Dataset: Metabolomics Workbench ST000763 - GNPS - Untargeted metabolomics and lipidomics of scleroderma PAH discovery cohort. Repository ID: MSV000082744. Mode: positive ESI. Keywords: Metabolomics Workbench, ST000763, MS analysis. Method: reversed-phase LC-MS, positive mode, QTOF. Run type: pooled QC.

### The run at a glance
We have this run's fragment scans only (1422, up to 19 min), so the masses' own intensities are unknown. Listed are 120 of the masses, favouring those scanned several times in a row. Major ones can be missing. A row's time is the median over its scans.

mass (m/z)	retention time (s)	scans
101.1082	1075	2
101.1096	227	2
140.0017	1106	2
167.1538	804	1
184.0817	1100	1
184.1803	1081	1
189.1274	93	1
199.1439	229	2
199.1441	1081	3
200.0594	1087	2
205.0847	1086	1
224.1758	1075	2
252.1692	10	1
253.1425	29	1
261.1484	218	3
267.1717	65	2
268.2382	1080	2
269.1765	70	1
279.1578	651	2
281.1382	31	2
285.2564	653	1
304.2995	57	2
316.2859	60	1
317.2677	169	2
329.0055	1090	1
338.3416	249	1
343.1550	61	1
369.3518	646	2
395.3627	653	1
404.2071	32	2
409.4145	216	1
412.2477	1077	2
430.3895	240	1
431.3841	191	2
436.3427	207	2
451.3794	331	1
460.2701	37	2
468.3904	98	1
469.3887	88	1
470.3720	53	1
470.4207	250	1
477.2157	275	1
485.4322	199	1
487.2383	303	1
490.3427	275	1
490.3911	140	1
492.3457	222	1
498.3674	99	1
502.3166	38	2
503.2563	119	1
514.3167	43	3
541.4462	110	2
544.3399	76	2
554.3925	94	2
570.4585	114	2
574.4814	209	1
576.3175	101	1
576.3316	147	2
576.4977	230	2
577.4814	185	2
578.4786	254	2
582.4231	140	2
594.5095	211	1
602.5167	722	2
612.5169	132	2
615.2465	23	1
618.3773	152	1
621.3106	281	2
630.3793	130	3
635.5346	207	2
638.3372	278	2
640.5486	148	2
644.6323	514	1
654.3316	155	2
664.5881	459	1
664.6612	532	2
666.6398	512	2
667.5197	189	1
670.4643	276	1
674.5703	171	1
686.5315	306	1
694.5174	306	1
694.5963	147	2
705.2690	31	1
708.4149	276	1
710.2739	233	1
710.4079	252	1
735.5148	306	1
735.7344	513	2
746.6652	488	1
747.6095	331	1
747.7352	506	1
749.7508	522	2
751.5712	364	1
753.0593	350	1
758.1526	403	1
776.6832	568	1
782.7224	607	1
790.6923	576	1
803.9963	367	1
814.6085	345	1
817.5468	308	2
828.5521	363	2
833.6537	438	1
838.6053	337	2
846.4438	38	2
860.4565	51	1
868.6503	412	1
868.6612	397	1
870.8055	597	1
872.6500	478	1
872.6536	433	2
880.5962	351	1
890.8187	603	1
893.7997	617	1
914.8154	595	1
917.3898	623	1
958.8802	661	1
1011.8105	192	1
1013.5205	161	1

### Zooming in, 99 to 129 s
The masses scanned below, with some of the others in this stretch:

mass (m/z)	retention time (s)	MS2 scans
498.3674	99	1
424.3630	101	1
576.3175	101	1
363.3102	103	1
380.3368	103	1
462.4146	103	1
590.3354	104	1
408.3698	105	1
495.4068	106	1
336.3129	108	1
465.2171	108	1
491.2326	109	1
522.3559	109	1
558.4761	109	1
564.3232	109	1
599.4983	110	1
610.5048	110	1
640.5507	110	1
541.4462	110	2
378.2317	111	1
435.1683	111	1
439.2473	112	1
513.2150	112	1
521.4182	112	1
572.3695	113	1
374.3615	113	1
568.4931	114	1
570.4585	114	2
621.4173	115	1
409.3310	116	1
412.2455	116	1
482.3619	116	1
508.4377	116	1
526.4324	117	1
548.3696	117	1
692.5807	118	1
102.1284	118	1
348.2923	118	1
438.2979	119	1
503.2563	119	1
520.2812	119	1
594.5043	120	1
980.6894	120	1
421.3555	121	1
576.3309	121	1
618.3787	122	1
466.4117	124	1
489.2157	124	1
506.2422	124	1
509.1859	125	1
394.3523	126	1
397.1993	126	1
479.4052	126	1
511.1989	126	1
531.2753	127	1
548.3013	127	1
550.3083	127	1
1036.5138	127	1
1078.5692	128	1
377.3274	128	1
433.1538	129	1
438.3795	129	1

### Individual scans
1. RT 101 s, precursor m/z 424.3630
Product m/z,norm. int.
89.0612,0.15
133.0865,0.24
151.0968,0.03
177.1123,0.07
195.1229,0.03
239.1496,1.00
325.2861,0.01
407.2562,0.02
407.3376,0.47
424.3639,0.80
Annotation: Likely Laureth-5, CCCCCCCCCCCCOCCOCCOCCOCCOCCO or a close isomer (C22H46O6, [M+NH4]+). (p = 0.78). Class: Organooxygen compounds.
Annotated peaks:
- m/z 239.1496 C10H23O6+
- m/z 407.3376 C22H47O6+ (loss of NH3)
- m/z 424.3639 C22H50NO6+ (precursor)

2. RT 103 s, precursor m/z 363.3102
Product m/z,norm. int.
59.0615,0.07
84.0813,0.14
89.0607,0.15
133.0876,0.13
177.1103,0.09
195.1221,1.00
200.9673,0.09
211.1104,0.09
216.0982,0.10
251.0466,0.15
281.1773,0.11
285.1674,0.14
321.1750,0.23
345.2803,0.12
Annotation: Small ions: 89.0607 C4H9O2+, 84.0813 C5H10N+.

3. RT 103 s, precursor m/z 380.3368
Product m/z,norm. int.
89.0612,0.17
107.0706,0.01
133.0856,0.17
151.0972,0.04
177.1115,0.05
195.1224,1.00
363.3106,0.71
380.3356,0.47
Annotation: Likely 3,6,9,12-Tetraoxatetracosan-1-ol, CCCCCCCCCCCCOCCOCCOCCOCCO or a close isomer (C20H42O5, [M+NH4]+). (p = 0.79). Class: Organooxygen compounds.
Annotated peaks:
- m/z 195.1224 C8H19O5+
- m/z 363.3106 C20H43O5+ (loss of NH3)
- m/z 380.3356 C20H46NO5+ (precursor)

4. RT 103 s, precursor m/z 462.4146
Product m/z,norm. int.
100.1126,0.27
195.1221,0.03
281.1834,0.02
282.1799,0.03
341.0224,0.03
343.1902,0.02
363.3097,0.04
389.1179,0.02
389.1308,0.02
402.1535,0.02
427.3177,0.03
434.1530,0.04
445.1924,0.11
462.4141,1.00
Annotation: Small ions: 100.1126 C6H14N+.

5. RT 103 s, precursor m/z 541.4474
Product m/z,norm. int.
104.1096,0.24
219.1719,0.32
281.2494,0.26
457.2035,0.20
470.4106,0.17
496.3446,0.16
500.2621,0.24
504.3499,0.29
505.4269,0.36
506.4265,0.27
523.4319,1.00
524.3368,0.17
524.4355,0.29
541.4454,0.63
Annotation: Tentative composition C32H61O6+. This scan alone may not settle the call.

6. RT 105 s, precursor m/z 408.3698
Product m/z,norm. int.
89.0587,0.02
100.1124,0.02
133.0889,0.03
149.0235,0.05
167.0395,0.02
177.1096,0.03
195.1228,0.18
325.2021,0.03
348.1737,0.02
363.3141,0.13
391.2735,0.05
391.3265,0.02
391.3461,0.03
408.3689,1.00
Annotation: Tentative composition C22H50NO5+. This scan alone may not settle the call.

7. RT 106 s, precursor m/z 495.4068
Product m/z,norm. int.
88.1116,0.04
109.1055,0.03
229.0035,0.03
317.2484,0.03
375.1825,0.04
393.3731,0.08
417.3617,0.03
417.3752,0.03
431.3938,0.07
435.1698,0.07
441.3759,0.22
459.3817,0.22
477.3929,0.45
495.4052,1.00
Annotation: Tentative composition C30H55O5+. This scan alone may not settle the call. (p = 0.85).
Annotated peaks:
- m/z 393.3731 C26H49O2+
- m/z 417.3752 C28H49O2+ (loss of C2H6O3)
- m/z 441.3759 C30H49O2+ (loss of 3 H2O)
- m/z 459.3817 C30H51O3+ (loss of 2 H2O)
- m/z 477.3929 C30H53O4+ (loss of H2O)
- m/z 495.4052 C30H55O5+ (precursor)

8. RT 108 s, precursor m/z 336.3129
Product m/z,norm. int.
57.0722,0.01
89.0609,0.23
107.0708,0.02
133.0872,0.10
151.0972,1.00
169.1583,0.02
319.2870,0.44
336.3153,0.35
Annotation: [M+NH4]+ of C18H38O4; a weak lead is Triethylene Glycol Monododecyl Ether, CCCCCCCCCCCCOCCOCCOCCO or something close to it. This scan alone may not settle the call. (p = 0.60).
Ranked candidates for C18H38O4 [M+NH4]+:
- 0.49 Triethylene Glycol Monododecyl Ether, CCCCCCCCCCCCOCCOCCOCCO
- 0.51 none of these
Annotated peaks:
- m/z 151.0972 C6H15O4+
- m/z 336.3153 C18H42NO4+ (precursor)

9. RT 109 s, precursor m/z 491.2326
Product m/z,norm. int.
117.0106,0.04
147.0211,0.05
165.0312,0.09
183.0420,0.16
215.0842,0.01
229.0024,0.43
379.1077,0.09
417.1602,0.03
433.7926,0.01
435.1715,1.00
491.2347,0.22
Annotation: Tentative composition C23H41O7P2+. (p = 0.59). Class: Benzene and substituted derivatives.
Annotated peaks:
- m/z 147.0211 C5H8O3P+
- m/z 165.0312 C5H10O4P+
- m/z 229.0024 C5H11O6P2+
- m/z 379.1077 C15H25O7P2+
- m/z 435.1715 C19H33O7P2+ (loss of C4H8)
- m/z 491.2347 C23H41O7P2+ (precursor)

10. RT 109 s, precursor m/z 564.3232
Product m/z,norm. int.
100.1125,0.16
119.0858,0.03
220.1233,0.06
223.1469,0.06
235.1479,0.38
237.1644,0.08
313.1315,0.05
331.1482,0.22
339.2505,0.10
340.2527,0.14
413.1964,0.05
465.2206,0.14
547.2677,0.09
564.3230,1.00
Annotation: Small ions: 119.0858 C9H11+, 100.1125 C6H14N+.

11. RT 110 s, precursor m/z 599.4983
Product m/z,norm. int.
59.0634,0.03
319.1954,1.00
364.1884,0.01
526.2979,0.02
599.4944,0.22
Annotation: Tentative composition C34H67N2O6+. This ion alone may not settle the call.

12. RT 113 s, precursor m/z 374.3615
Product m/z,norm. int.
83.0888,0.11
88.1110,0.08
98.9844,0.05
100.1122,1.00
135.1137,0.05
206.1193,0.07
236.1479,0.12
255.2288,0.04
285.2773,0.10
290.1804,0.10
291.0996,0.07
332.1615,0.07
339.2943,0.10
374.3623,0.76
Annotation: Tentative composition C22H48NO3+. This scan alone may not settle the call. (p = 0.82).
Ranked candidates for C22H44O3 [M+NH4]+:
- 0.09 Methyl 21-hydroxyheneicosanoate, COC(=O)CCCCCCCCCCCCCCCCCCCCO
- 0.06 22-hydroxydocosanoate, O=C(O)CCCCCCCCCCCCCCCCCCCCCO
- 0.85 none of these
Annotated peaks:
- m/z 100.1122 C6H14N+
- m/z 374.3623 C22H48NO3+ (precursor)

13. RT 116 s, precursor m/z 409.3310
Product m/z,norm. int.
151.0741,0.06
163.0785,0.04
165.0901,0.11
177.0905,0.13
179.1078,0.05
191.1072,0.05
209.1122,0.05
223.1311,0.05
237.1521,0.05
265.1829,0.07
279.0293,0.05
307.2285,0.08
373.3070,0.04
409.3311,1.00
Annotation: Tentative composition C25H45O4+. This scan alone may not settle the call.

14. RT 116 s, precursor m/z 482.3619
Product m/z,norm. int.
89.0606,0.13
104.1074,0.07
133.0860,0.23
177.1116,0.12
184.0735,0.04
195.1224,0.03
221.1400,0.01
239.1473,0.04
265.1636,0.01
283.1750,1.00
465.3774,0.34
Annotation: Tentative composition C24H53NO6P+.

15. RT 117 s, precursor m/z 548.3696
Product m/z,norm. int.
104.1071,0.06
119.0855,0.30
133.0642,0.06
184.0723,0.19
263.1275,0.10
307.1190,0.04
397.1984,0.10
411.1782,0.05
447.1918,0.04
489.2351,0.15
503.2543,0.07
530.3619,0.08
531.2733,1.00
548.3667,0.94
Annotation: Small ions: 119.0855 C9H11+, 104.1071 C5H14NO+.

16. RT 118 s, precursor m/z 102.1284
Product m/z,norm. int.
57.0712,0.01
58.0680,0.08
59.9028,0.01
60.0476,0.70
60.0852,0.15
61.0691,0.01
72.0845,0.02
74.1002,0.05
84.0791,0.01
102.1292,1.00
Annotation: Tentative composition C6H16N+.

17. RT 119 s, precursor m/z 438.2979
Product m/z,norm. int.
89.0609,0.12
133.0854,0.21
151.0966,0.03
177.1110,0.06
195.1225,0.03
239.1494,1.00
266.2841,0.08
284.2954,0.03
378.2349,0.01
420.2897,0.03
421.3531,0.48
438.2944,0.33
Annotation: Tentative composition C21H45NO6P+.

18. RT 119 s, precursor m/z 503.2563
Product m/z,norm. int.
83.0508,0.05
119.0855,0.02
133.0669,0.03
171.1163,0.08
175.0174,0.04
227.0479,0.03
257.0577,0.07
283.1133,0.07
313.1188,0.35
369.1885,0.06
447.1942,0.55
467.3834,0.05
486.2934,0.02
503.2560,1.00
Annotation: Losses from the precursor: C4H8 to 447.1942. Small ions: 171.1163 C13H15+.

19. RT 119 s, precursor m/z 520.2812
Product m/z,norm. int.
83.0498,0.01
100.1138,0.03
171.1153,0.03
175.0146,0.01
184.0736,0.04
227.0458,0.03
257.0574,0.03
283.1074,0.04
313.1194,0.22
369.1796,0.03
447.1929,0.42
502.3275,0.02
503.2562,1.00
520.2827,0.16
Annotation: Losses from the precursor: NH3 to 503.2562. Formula candidates: C30H38N3O5+, score 0.74; C25H43N3NaO5S+, score 0.16. Assuming C30H38N3O5+: assigned ions: 503.2562 C30H35N2O5+, 447.1929 C26H27N2O5+, 313.1194 C17H17N2O4+.

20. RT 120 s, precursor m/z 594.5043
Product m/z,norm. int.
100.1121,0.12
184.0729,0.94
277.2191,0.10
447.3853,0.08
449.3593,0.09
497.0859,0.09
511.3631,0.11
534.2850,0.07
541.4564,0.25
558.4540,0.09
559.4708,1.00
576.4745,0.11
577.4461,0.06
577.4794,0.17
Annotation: Losses from the precursor: NH3 to 577.4794. Small ions: 100.1121 C6H14N+.

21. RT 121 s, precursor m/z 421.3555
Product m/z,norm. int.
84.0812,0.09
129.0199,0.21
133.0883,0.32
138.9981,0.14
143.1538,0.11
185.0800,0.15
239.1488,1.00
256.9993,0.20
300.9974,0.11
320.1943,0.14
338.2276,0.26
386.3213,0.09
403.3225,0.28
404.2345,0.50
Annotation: Small ions: 143.1538 C8H19N2+, 84.0812 C5H10N+.

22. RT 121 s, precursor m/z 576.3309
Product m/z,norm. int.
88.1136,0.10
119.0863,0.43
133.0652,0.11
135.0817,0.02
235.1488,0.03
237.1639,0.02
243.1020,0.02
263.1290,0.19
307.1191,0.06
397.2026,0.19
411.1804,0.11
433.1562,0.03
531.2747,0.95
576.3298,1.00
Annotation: Losses from the precursor: C2H7N to 531.2747. Small ions: 119.0863 C9H11+. Formula candidates: C28H51NO9P+, score 0.43; C35H46NO6+, score 0.38.

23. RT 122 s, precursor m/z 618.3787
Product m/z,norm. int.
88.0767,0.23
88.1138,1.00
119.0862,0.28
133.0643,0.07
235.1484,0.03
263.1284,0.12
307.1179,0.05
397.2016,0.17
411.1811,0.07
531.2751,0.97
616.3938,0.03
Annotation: Small ions: 119.0862 C9H11+, 88.0767 C4H10NO+.

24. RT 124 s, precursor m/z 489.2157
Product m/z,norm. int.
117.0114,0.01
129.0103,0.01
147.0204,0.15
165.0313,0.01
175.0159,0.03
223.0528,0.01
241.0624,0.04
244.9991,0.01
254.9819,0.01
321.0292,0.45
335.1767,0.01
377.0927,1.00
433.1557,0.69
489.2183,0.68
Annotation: Tentative composition C23H39O7P2+. This ion alone may not settle the call. (p = 0.79).
Annotated peaks:
- m/z 147.0204 C5H8O3P+
- m/z 321.0292 C11H15O7P2+
- m/z 377.0927 C15H23O7P2+
- m/z 433.1557 C19H31O7P2+ (loss of C4H8)
- m/z 489.2183 C23H39O7P2+ (precursor)

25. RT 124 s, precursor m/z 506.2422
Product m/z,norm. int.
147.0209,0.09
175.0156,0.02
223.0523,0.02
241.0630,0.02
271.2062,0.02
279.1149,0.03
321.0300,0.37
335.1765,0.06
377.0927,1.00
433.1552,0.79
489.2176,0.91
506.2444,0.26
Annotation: C23H42NO7P2+; most likely C23H38O7P2 as [M+NH4]+. No structure assigned. (p = 0.81).
Ranked candidates for C23H38O7P2 [M+NH4]+:
- 0.18 CC(C)(C)c1cc(C(C)(C)C)c(OP2OCC3(CO2)COP(=O)(O)OC3)c(C(C)(C)C)c1 (in silico)
- 0.82 none of these
Annotated peaks:
- m/z 147.0209 C5H8O3P+
- m/z 321.0300 C11H15O7P2+
- m/z 377.0927 C15H23O7P2+
- m/z 433.1552 C19H31O7P2+ (loss of C4H11N)
- m/z 489.2176 C23H39O7P2+ (loss of NH3)
- m/z 506.2444 C23H42NO7P2+ (precursor)

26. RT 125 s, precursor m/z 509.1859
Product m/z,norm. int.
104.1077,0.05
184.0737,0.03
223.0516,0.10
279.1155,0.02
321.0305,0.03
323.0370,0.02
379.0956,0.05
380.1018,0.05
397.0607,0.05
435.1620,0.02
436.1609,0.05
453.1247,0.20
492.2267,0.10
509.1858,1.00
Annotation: Losses from the precursor: C4H8 to 453.1247. Small ions: 104.1077 C5H14NO+.

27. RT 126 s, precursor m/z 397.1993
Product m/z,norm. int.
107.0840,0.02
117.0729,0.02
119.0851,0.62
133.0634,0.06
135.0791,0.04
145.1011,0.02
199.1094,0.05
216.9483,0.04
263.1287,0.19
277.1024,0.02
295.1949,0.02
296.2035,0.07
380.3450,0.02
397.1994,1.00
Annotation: The ion is C24H29O5+. This scan alone may not settle the call. (p = 0.90).
Ranked candidates for C24H30O6 [M+H-H2O]+:
- 0.17 Dimethyldibenzylidene sorbitol, Cc1ccc(C2OC3COC(c4ccc(C)c(C)c4)OC3C(C(O)CO)O2)cc1C
- 0.06 Cc1ccc(C)c(C2OC3COC(c4cc(C)ccc4C)OC3C(C(O)CO)O2)c1
- 0.77 none of these
Annotated peaks:
- m/z 119.0851 C9H11+
- m/z 263.1287 C15H19O4+
- m/z 397.1994 C24H29O5+ (precursor)

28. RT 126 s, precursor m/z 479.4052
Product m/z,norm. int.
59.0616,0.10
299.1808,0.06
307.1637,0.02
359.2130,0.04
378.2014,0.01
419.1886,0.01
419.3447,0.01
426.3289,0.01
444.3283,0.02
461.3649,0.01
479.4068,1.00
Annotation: The ion is C25H55N2O6+. This ion alone may not settle the call.

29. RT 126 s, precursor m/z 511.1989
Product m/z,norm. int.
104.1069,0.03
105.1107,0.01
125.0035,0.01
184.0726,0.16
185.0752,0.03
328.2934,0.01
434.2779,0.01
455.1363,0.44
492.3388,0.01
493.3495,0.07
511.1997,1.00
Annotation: Elutes with scan 25, and the two masses fit one molecule, C23H38O7P2, as [M+NH4]+ there and [M+Na]+ here. Without that clue: Losses from the precursor: C4H8 to 455.1363. Small ions: 104.1069 C5H14NO+.

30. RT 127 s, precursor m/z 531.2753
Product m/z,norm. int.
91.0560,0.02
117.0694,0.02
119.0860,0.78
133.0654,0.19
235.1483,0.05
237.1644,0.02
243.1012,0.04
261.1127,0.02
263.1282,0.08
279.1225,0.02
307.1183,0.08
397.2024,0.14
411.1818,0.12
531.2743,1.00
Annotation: Tentative composition C33H39O6+. This ion alone may not settle the call. (p = 0.87).
Annotated peaks:
- m/z 119.0860 C9H11+
- m/z 133.0654 C9H9O+
- m/z 235.1483 C18H19+
- m/z 243.1012 C15H15O3+
- m/z 263.1282 C15H19O4+
- m/z 307.1183 C16H19O6+
- m/z 397.2024 C24H29O5+
- m/z 411.1818 C24H27O6+
- m/z 531.2743 C33H39O6+ (precursor)

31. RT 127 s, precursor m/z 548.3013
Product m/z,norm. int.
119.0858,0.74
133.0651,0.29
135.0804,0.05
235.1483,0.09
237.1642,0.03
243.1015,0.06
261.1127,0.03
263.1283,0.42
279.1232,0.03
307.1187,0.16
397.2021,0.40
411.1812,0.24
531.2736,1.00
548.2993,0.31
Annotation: C33H42NO6+; most likely C33H38O6 as [M+NH4]+. No structure assigned. (p = 0.89).
Annotated peaks:
- m/z 119.0858 C9H11+
- m/z 133.0651 C9H9O+
- m/z 135.0804 C9H11O+
- m/z 235.1483 C18H19+
- m/z 243.1015 C15H15O3+
- m/z 263.1283 C15H19O4+
- m/z 307.1187 C16H19O6+
- m/z 397.2021 C24H29O5+
- m/z 411.1812 C24H27O6+
- m/z 531.2736 C33H39O6+ (loss of NH3)
- m/z 548.2993 C33H42NO6+ (precursor)

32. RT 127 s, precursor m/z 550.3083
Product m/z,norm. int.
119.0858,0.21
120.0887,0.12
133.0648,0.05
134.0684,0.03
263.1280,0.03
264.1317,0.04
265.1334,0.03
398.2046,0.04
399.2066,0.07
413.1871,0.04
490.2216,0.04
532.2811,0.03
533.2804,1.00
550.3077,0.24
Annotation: Tentative composition C33H42NO6+. What was isolated is the M+2 isotope of that ion. (p = 0.71)

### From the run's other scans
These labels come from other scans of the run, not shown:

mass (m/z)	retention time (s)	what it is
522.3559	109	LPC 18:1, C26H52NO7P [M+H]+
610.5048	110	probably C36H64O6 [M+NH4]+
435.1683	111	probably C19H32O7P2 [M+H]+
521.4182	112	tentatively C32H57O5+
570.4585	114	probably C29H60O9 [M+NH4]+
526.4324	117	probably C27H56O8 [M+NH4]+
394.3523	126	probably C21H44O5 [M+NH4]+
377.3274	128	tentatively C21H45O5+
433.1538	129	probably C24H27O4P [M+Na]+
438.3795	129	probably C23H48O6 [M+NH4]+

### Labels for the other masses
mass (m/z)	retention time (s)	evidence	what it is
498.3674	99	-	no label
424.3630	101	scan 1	likely Laureth-5 or an isomer, C22H46O6 [M+NH4]+, usually a lab contaminant
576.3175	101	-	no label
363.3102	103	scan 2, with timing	probably [M+H]+ of the molecule that gives 380.3368 (likely 3,6,9,12-Tetraoxatetracosan-1-ol or an isomer), usually a lab contaminant
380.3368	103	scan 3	likely 3,6,9,12-Tetraoxatetracosan-1-ol or an isomer, C20H42O5 [M+NH4]+, usually a lab contaminant
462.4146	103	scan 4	no label
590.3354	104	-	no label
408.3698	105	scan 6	tentatively C22H50NO5+
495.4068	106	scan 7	tentatively C30H55O5+
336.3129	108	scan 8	tentatively Triethylene Glycol Monododecyl Ether or an isomer, C18H38O4 [M+NH4]+, usually a lab contaminant
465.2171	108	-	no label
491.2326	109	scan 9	tentatively C23H41O7P2+
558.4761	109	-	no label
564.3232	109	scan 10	no label
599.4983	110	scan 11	tentatively C34H67N2O6+
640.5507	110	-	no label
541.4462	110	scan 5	tentatively C32H61O6+
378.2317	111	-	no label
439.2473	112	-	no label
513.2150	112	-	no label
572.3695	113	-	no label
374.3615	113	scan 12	tentatively C22H48NO3+
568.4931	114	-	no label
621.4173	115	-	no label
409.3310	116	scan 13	tentatively C25H45O4+
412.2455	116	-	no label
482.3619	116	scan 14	tentatively C24H53NO6P+
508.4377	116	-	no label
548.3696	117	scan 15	no label
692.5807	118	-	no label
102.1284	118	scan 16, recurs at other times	tentatively C6H16N+ (perhaps background, or a peak's tail)
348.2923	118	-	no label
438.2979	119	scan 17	tentatively C21H45NO6P+
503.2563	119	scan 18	no label
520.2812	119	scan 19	no label
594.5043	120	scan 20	no label
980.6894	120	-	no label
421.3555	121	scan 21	no label
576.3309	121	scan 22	no label
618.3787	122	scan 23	no label
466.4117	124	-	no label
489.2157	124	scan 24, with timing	probably [M+H]+ of the molecule that gives 506.2422 (C23H38O7P2)
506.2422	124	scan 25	probably C23H38O7P2 [M+NH4]+
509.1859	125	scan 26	no label
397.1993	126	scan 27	probably C24H29O5+
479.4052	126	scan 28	probably C25H55N2O6+
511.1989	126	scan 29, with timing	probably [M+Na]+ of the molecule that gives 506.2422 (C23H38O7P2)
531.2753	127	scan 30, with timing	probably [M+H]+ of the molecule that gives 548.3013 (C33H38O6)
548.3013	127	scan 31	probably C33H38O6 [M+NH4]+
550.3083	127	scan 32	perhaps an isotope peak of C33H42NO6+
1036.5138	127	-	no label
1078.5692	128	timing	probably [2M+NH4]+ of the molecule that gives 548.3013 (C33H38O6)

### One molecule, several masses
- At 103 s, 2 masses probably come from one molecule, likely 3,6,9,12-Tetraoxatetracosan-1-ol or an isomer (C20H42O5), usually a lab contaminant: 380.3368 [M+NH4]+ and 363.3102 [M+H]+.
- At 124 s, 3 masses probably come from one molecule, C23H38O7P2: 506.2422 [M+NH4]+, 489.2157 [M+H]+ and 511.1989 [M+Na]+.
- At 127 s, 3 masses probably come from one molecule, C33H38O6: 548.3013 [M+NH4]+, 531.2753 [M+H]+ and 1078.5692 [2M+NH4]+.